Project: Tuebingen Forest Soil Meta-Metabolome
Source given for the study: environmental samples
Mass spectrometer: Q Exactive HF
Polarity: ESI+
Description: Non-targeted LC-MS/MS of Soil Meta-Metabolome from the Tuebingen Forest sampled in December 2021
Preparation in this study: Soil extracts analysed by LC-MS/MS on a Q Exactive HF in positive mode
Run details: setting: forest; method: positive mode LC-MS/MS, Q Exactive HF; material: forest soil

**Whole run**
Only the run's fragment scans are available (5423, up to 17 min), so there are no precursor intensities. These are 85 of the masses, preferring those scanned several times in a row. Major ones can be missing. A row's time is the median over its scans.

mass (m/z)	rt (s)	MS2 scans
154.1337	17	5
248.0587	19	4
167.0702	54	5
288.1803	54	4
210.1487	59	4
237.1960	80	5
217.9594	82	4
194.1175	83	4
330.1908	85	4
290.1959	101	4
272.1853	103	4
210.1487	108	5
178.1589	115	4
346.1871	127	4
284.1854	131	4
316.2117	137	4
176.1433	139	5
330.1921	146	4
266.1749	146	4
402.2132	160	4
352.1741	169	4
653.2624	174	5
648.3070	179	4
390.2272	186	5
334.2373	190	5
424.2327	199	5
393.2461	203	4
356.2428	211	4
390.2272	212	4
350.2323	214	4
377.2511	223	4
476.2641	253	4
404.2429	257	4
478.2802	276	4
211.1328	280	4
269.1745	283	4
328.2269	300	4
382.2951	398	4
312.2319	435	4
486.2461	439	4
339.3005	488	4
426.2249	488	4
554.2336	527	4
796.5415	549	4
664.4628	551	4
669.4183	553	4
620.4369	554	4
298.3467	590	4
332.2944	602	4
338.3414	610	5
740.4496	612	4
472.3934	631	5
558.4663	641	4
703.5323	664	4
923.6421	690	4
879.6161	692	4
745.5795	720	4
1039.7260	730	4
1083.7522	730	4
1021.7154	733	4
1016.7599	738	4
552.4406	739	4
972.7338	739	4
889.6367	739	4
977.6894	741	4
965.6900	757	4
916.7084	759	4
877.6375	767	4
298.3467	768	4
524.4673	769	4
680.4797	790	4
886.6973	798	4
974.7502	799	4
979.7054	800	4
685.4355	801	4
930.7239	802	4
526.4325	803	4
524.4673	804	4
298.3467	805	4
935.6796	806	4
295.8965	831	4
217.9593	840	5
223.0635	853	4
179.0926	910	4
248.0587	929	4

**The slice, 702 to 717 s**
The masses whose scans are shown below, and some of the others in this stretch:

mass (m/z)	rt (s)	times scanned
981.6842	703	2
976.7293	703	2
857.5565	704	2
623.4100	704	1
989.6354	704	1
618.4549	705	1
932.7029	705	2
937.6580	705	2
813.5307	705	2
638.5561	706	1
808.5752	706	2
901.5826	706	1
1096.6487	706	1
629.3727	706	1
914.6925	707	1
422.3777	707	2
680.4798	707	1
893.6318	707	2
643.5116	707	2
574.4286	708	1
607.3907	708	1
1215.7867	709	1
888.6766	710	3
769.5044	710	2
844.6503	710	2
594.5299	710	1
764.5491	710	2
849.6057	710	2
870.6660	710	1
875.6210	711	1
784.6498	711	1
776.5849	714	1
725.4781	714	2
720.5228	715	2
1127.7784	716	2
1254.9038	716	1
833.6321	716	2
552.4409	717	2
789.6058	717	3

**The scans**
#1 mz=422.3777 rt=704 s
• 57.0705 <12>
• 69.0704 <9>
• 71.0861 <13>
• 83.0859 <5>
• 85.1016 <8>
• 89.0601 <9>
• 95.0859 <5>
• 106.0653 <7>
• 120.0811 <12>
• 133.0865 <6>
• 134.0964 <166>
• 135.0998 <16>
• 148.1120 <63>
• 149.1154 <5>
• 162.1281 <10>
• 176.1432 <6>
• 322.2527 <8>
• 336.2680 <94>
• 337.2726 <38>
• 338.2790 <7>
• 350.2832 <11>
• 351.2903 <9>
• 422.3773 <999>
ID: C30H48N+; most likely C30H47N as [M+H]+. No structure assigned. (p = 0.71). Class: Benzene and substituted derivatives.
Assigned peaks: m/z 57.0705 C4H9+; m/z 69.0704 C5H9+; m/z 71.0861 C5H11+; m/z 85.1016 C6H13+; m/z 106.0653 C7H8N+; m/z 120.0811 C8H10N+; m/z 134.0964 C9H12N+; m/z 148.1120 C10H14N+; m/z 162.1281 C11H16N+; m/z 322.2527 C23H32N+; m/z 336.2680 C24H34N+ (loss of C6H14); m/z 422.3773 C30H48N+ precursor

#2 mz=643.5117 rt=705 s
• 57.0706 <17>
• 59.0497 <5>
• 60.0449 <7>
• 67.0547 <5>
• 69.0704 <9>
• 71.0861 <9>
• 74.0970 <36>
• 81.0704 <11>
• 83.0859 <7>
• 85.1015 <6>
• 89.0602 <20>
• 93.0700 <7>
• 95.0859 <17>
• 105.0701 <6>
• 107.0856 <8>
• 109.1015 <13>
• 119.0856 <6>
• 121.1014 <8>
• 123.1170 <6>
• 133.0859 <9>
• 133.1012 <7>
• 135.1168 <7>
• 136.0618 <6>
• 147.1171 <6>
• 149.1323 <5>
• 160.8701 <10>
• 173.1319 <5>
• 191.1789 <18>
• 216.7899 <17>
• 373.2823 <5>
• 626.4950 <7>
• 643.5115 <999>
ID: C35H72NaO8+; most likely C35H72O8 as [M+Na]+. No structure assigned. (p = 0.83). Class: Organooxygen compounds. Another ion of the same compound would help confirm this.
Assigned peaks: m/z 57.0706 C4H9+; m/z 59.0497 C3H7O+; m/z 67.0547 C5H7+; m/z 69.0704 C5H9+; m/z 71.0861 C5H11+; m/z 81.0704 C6H9+; m/z 83.0859 C6H11+; m/z 85.1015 C6H13+; m/z 93.0700 C7H9+; m/z 95.0859 C7H11+; m/z 105.0701 C8H9+; m/z 107.0856 C8H11+; m/z 109.1015 C8H13+; m/z 119.0856 C9H11+; m/z 149.1323 C11H17+; m/z 191.1789 C14H23+; m/z 643.5115 C35H72NaO8+ precursor

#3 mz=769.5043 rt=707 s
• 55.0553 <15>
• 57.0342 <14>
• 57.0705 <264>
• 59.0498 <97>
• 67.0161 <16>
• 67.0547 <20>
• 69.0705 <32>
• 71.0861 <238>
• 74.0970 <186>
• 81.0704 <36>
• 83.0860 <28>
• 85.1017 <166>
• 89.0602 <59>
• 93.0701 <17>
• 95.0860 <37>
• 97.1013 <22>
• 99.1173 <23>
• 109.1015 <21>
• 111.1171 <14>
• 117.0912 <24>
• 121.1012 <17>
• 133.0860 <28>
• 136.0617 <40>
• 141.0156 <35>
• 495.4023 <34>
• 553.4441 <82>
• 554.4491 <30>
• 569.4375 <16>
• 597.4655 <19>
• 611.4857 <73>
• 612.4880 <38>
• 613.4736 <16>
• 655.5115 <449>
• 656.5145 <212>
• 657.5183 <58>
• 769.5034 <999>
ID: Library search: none. Formula: undetermined. Small ions: 117.0912 C6H13O2+, 99.1173 C7H15+, 95.0860 C7H11+, 89.0602 C4H9O2+, 85.1017 C6H13+, 83.0860 C6H11+, 81.0704 C6H9+.

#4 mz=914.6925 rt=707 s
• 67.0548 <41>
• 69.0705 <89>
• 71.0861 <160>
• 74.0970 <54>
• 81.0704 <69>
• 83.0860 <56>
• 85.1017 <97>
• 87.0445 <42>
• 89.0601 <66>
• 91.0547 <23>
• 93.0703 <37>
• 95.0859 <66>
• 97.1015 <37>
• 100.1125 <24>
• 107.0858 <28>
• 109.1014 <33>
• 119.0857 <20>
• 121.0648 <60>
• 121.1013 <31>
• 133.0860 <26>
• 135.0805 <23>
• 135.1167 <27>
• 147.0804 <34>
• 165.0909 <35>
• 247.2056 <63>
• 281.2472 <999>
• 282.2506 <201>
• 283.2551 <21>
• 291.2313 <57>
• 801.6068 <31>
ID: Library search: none. Formula: undetermined. Small ions: 121.0648 C8H9O+, 95.0859 C7H11+, 89.0601 C4H9O2+, 85.1017 C6H13+, 83.0860 C6H11+, 81.0704 C6H9+, 74.0970 C4H12N+.

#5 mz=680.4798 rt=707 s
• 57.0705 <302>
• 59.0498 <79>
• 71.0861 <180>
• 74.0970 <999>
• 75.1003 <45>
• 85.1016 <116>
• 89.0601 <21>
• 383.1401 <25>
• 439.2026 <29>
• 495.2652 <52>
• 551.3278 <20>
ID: Ion formula probably C42H67NO4P+. This spectrum alone may not be enough to confirm it. (p = 0.70).
Assigned peaks: m/z 57.0705 C4H9+; m/z 59.0498 C3H7O+; m/z 71.0861 C5H11+; m/z 85.1016 C6H13+; m/z 495.2652 C30H40O4P+

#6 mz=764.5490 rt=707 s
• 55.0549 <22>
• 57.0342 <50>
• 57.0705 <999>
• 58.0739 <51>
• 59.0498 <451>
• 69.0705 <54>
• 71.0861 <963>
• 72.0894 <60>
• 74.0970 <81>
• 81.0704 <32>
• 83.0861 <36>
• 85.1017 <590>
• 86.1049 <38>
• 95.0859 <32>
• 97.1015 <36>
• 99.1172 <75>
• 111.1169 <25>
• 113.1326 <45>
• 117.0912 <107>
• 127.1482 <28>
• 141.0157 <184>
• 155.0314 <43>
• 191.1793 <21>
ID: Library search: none. Formula: undetermined. Small ions: 117.0912 C6H13O2+, 99.1172 C7H15+, 85.1017 C6H13+.

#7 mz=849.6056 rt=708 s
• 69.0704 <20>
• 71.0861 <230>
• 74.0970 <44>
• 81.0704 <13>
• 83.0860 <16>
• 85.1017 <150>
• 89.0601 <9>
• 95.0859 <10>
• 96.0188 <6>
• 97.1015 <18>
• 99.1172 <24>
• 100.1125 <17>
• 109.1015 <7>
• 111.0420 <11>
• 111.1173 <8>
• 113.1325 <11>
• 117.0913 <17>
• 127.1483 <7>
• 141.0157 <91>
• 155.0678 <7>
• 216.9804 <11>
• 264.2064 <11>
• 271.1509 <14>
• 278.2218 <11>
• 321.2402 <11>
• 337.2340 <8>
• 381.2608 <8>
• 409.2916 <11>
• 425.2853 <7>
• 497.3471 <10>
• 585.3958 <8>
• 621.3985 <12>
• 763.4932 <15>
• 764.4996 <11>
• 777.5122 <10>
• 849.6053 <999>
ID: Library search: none. Formula: undetermined. Small ions: 117.0913 C6H13O2+, 100.1125 C6H14N+, 99.1172 C7H15+, 97.1015 C7H13+, 85.1017 C6H13+, 83.0860 C6H11+, 81.0704 C6H9+, 74.0970 C4H12N+, 71.0861 C5H11+, 69.0704 C5H9+.

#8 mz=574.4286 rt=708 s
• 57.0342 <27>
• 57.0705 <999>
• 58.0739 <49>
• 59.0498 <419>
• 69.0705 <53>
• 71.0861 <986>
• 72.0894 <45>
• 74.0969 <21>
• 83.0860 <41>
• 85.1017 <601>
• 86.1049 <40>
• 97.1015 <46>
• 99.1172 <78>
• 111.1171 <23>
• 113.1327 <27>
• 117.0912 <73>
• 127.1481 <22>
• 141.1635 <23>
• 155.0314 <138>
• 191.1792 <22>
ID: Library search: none. Formula: undetermined. Small ions: 117.0912 C6H13O2+, 99.1172 C7H15+, 85.1017 C6H13+.

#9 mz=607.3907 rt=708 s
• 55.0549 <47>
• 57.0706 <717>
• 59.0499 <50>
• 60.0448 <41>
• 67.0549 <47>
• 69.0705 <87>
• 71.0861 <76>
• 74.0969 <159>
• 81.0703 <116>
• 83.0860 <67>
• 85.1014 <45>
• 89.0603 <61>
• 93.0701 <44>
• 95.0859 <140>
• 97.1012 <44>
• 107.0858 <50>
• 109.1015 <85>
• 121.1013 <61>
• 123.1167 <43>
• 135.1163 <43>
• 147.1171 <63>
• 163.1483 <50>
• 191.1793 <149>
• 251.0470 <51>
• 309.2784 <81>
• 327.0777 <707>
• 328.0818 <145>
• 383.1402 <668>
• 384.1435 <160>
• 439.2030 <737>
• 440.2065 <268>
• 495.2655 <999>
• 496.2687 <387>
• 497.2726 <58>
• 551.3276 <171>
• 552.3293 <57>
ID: C38H56O4P+; most likely C38H55O4P as [M+H]+. No structure assigned. (p = 0.79).
Assigned peaks: m/z 55.0549 C4H7+; m/z 57.0706 C4H9+; m/z 59.0499 C3H7O+; m/z 67.0549 C5H7+; m/z 69.0705 C5H9+; m/z 71.0861 C5H11+; m/z 81.0703 C6H9+; m/z 83.0860 C6H11+; m/z 85.1014 C6H13+; m/z 93.0701 C7H9+; m/z 95.0859 C7H11+; m/z 97.1012 C7H13+; m/z 107.0858 C8H11+; m/z 109.1015 C8H13+; m/z 163.1483 C12H19+; m/z 191.1793 C14H23+; m/z 251.0470 C12H12O4P+; m/z 327.0777 C18H16O4P+; m/z 383.1402 C22H24O4P+; m/z 439.2030 C26H32O4P+; m/z 495.2655 C30H40O4P+; m/z 551.3276 C34H48O4P+ (loss of C4H8)
Ranked candidates for C38H55O4P [M+H]+: CC(C)(C)c1ccc(OP(=O)(Oc2ccc(C(C)(C)C)cc2C(C)(C)C)Oc2ccc(C(C)(C)C)cc2C(C)(C)C)cc1 (in silico) (0.20); other (0.80)

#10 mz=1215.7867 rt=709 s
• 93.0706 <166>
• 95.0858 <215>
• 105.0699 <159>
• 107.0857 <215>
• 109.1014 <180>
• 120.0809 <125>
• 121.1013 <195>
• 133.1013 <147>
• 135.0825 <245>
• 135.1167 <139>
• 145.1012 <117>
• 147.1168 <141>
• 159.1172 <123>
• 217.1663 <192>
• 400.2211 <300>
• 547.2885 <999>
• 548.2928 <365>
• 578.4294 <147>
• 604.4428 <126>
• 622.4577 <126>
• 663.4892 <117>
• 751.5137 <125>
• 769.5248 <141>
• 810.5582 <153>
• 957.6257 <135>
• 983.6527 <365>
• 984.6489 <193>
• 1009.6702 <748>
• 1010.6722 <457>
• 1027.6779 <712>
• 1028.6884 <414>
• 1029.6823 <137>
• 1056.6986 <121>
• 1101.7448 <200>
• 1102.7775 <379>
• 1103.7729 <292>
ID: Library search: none. Formula: undetermined. Small ions: 120.0809 C8H10N+, 109.1014 C8H13+, 107.0857 C8H11+, 105.0699 C8H9+, 95.0858 C7H11+.

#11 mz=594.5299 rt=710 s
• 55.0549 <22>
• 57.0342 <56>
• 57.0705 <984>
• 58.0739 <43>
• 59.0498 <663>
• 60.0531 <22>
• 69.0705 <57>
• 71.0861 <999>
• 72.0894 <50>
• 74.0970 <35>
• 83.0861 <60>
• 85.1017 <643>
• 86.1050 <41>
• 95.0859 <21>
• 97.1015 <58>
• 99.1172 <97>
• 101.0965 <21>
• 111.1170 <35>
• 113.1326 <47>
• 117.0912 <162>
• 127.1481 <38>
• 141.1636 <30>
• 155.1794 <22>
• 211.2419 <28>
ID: C33H72NO7+; most likely C33H68O7 as [M+NH4]+. No structure assigned. (p = 0.98). Class: Organooxygen compounds.
Assigned peaks: m/z 57.0342 C3H5O+; m/z 57.0705 C4H9+; m/z 59.0498 C3H7O+; m/z 69.0705 C5H9+; m/z 71.0861 C5H11+; m/z 83.0861 C6H11+; m/z 85.1017 C6H13+; m/z 97.1015 C7H13+; m/z 99.1172 C7H15+; m/z 113.1326 C8H17+; m/z 117.0912 C6H13O2+
Ranked candidates for C33H68O7 [M+NH4]+: CCCCCCCCCCCCCCCOCC(C)OCC(C)OCC(C)OCC(C)OCC(C)OCC(C)O (in silico) (0.18); other (0.82)

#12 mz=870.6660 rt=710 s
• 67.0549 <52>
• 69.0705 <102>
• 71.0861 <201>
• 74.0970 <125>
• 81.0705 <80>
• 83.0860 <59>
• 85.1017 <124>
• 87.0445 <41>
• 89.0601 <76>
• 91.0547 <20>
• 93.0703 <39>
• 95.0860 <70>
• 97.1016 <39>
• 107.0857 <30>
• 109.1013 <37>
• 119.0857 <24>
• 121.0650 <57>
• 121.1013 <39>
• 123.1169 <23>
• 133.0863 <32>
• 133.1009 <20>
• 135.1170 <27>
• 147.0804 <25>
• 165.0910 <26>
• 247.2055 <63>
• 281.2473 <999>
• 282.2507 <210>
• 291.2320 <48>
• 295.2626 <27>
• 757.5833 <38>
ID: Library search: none. Formula: undetermined. Small ions: 121.0650 C8H9O+, 95.0860 C7H11+, 89.0601 C4H9O2+, 85.1017 C6H13+, 83.0860 C6H11+, 81.0705 C6H9+.

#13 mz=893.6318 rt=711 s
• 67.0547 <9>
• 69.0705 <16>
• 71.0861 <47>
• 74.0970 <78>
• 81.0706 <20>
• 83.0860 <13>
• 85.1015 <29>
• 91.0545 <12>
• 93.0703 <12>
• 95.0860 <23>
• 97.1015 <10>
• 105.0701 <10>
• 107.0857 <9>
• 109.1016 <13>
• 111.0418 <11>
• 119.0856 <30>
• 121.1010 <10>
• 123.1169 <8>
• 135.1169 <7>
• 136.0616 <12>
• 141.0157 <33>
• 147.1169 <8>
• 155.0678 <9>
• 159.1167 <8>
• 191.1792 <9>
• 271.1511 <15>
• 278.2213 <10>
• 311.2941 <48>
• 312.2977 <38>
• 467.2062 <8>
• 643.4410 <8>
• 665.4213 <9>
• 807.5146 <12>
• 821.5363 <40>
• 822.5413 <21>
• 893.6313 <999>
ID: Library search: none. Formula: undetermined. Small ions: 119.0856 C9H11+, 109.1016 C8H13+, 107.0857 C8H11+, 105.0701 C8H9+, 97.1015 C7H13+, 95.0860 C7H11+, 93.0703 C7H9+, 91.0545 C7H7+, 85.1015 C6H13+, 83.0860 C6H11+, 74.0970 C4H12N+, 67.0547 C5H7+.

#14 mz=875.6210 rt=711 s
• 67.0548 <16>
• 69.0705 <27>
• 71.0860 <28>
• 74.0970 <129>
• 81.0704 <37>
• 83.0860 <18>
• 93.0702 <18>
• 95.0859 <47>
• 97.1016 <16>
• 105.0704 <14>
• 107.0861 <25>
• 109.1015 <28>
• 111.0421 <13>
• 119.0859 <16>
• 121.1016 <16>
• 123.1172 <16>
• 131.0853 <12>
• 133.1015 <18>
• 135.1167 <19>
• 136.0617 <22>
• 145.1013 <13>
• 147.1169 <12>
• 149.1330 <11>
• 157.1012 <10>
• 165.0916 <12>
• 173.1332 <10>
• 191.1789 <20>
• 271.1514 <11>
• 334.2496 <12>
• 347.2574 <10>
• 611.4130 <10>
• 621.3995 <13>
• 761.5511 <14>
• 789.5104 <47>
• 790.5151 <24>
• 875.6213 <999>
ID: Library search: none. Formula: undetermined. Small ions: 165.0916 C10H13O2+, 149.1330 C11H17+, 119.0859 C9H11+, 109.1015 C8H13+, 107.0861 C8H11+, 105.0704 C8H9+, 97.1016 C7H13+, 95.0859 C7H11+, 93.0702 C7H9+, 83.0860 C6H11+, 81.0704 C6H9+, 74.0970 C4H12N+, 71.0860 C5H11+.

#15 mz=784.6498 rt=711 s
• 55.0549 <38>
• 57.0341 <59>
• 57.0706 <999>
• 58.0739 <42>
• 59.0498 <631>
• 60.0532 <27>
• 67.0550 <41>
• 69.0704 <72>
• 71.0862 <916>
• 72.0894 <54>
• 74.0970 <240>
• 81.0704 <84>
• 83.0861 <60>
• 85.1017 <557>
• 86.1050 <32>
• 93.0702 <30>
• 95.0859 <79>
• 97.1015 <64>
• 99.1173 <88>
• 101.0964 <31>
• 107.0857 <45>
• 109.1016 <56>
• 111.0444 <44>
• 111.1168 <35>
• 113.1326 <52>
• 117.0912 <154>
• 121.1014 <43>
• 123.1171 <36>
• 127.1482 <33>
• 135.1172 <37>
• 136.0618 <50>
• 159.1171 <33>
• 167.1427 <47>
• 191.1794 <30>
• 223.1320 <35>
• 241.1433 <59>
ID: Ion formula probably C42H90NO11+. (p = 0.59).
Assigned peaks: m/z 57.0341 C3H5O+; m/z 57.0706 C4H9+; m/z 59.0498 C3H7O+; m/z 67.0550 C5H7+; m/z 69.0704 C5H9+; m/z 71.0862 C5H11+; m/z 81.0704 C6H9+; m/z 83.0861 C6H11+; m/z 85.1017 C6H13+; m/z 95.0859 C7H11+; m/z 97.1015 C7H13+; m/z 99.1173 C7H15+; m/z 107.0857 C8H11+; m/z 109.1016 C8H13+; m/z 111.0444 C6H7O2+; m/z 113.1326 C8H17+; m/z 117.0912 C6H13O2+; m/z 167.1427 C11H19O+; m/z 241.1433 C13H21O4+

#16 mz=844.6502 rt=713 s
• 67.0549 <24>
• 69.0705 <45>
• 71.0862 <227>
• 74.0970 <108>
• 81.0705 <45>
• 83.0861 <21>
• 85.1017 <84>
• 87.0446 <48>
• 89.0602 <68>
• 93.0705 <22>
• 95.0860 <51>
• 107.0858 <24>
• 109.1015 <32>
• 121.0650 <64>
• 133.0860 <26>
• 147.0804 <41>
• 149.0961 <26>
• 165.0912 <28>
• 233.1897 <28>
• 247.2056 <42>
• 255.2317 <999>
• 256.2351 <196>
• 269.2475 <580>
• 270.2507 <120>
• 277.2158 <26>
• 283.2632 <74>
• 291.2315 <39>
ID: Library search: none. Formula: undetermined. Small ions: 121.0650 C8H9O+, 95.0860 C7H11+, 89.0602 C4H9O2+, 85.1017 C6H13+.

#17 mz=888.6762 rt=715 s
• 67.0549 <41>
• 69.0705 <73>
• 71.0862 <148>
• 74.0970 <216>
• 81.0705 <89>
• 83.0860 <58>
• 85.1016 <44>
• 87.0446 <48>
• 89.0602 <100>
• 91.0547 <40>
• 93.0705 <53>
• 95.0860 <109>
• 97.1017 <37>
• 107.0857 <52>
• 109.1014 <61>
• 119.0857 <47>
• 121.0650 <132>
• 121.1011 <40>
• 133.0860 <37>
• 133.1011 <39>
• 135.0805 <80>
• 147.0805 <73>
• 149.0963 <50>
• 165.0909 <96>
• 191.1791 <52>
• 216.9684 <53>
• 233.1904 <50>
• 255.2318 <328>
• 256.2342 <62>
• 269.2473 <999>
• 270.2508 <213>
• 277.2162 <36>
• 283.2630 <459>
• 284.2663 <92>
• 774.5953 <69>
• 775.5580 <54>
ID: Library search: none. Formula: undetermined. Small ions: 149.0963 C10H13O+, 135.0805 C9H11O+, 121.0650 C8H9O+, 109.1014 C8H13+, 107.0857 C8H11+, 95.0860 C7H11+, 93.0705 C7H9+, 89.0602 C4H9O2+, 83.0860 C6H11+.

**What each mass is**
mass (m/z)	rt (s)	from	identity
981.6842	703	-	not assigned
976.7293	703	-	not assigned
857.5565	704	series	probably an ethoxylated polymer, in a series 44.026 Da apart in neutral mass
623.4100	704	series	probably an ethoxylated polymer, in a series 44.026 Da apart in neutral mass
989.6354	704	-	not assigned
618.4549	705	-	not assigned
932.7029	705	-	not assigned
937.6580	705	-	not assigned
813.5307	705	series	probably an ethoxylated polymer, in a series 44.026 Da apart in neutral mass
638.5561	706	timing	probably [M+NH4]+ of the molecule that gives 643.5116 (C35H72O8)
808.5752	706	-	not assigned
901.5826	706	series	probably an ethoxylated polymer, in a series 44.026 Da apart in neutral mass
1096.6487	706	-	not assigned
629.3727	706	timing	probably [M+Na]+ of the molecule that gives 607.3907 (C38H55O4P)
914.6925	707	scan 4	not assigned
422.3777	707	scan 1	probably C30H47N [M+H]+
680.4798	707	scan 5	tentatively C42H67NO4P+
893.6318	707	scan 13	not assigned
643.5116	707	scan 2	probably C35H72O8 [M+Na]+
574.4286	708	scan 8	not assigned
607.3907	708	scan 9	probably C38H55O4P [M+H]+
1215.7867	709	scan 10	not assigned
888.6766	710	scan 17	not assigned
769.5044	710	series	probably an ethoxylated polymer, in a series 44.026 Da apart in neutral mass
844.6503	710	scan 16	not assigned
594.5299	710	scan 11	probably C33H68O7 [M+NH4]+
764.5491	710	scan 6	not assigned
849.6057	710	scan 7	not assigned
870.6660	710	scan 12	not assigned
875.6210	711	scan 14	not assigned
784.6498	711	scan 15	tentatively C42H90NO11+
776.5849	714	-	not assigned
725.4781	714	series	probably an ethoxylated polymer, in a series 44.026 Da apart in neutral mass
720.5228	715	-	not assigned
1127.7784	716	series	probably an ethoxylated polymer, in a series 44.026 Da apart in neutral mass
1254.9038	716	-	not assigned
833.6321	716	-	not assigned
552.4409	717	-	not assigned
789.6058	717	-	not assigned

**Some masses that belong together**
- At 707 s, 2 masses probably come from one molecule, C35H72O8: 643.5116 [M+Na]+ and 638.5561 [M+NH4]+.
- At 708 s, 2 masses probably come from one molecule, C38H55O4P: 607.3907 [M+H]+ and 629.3727 [M+Na]+.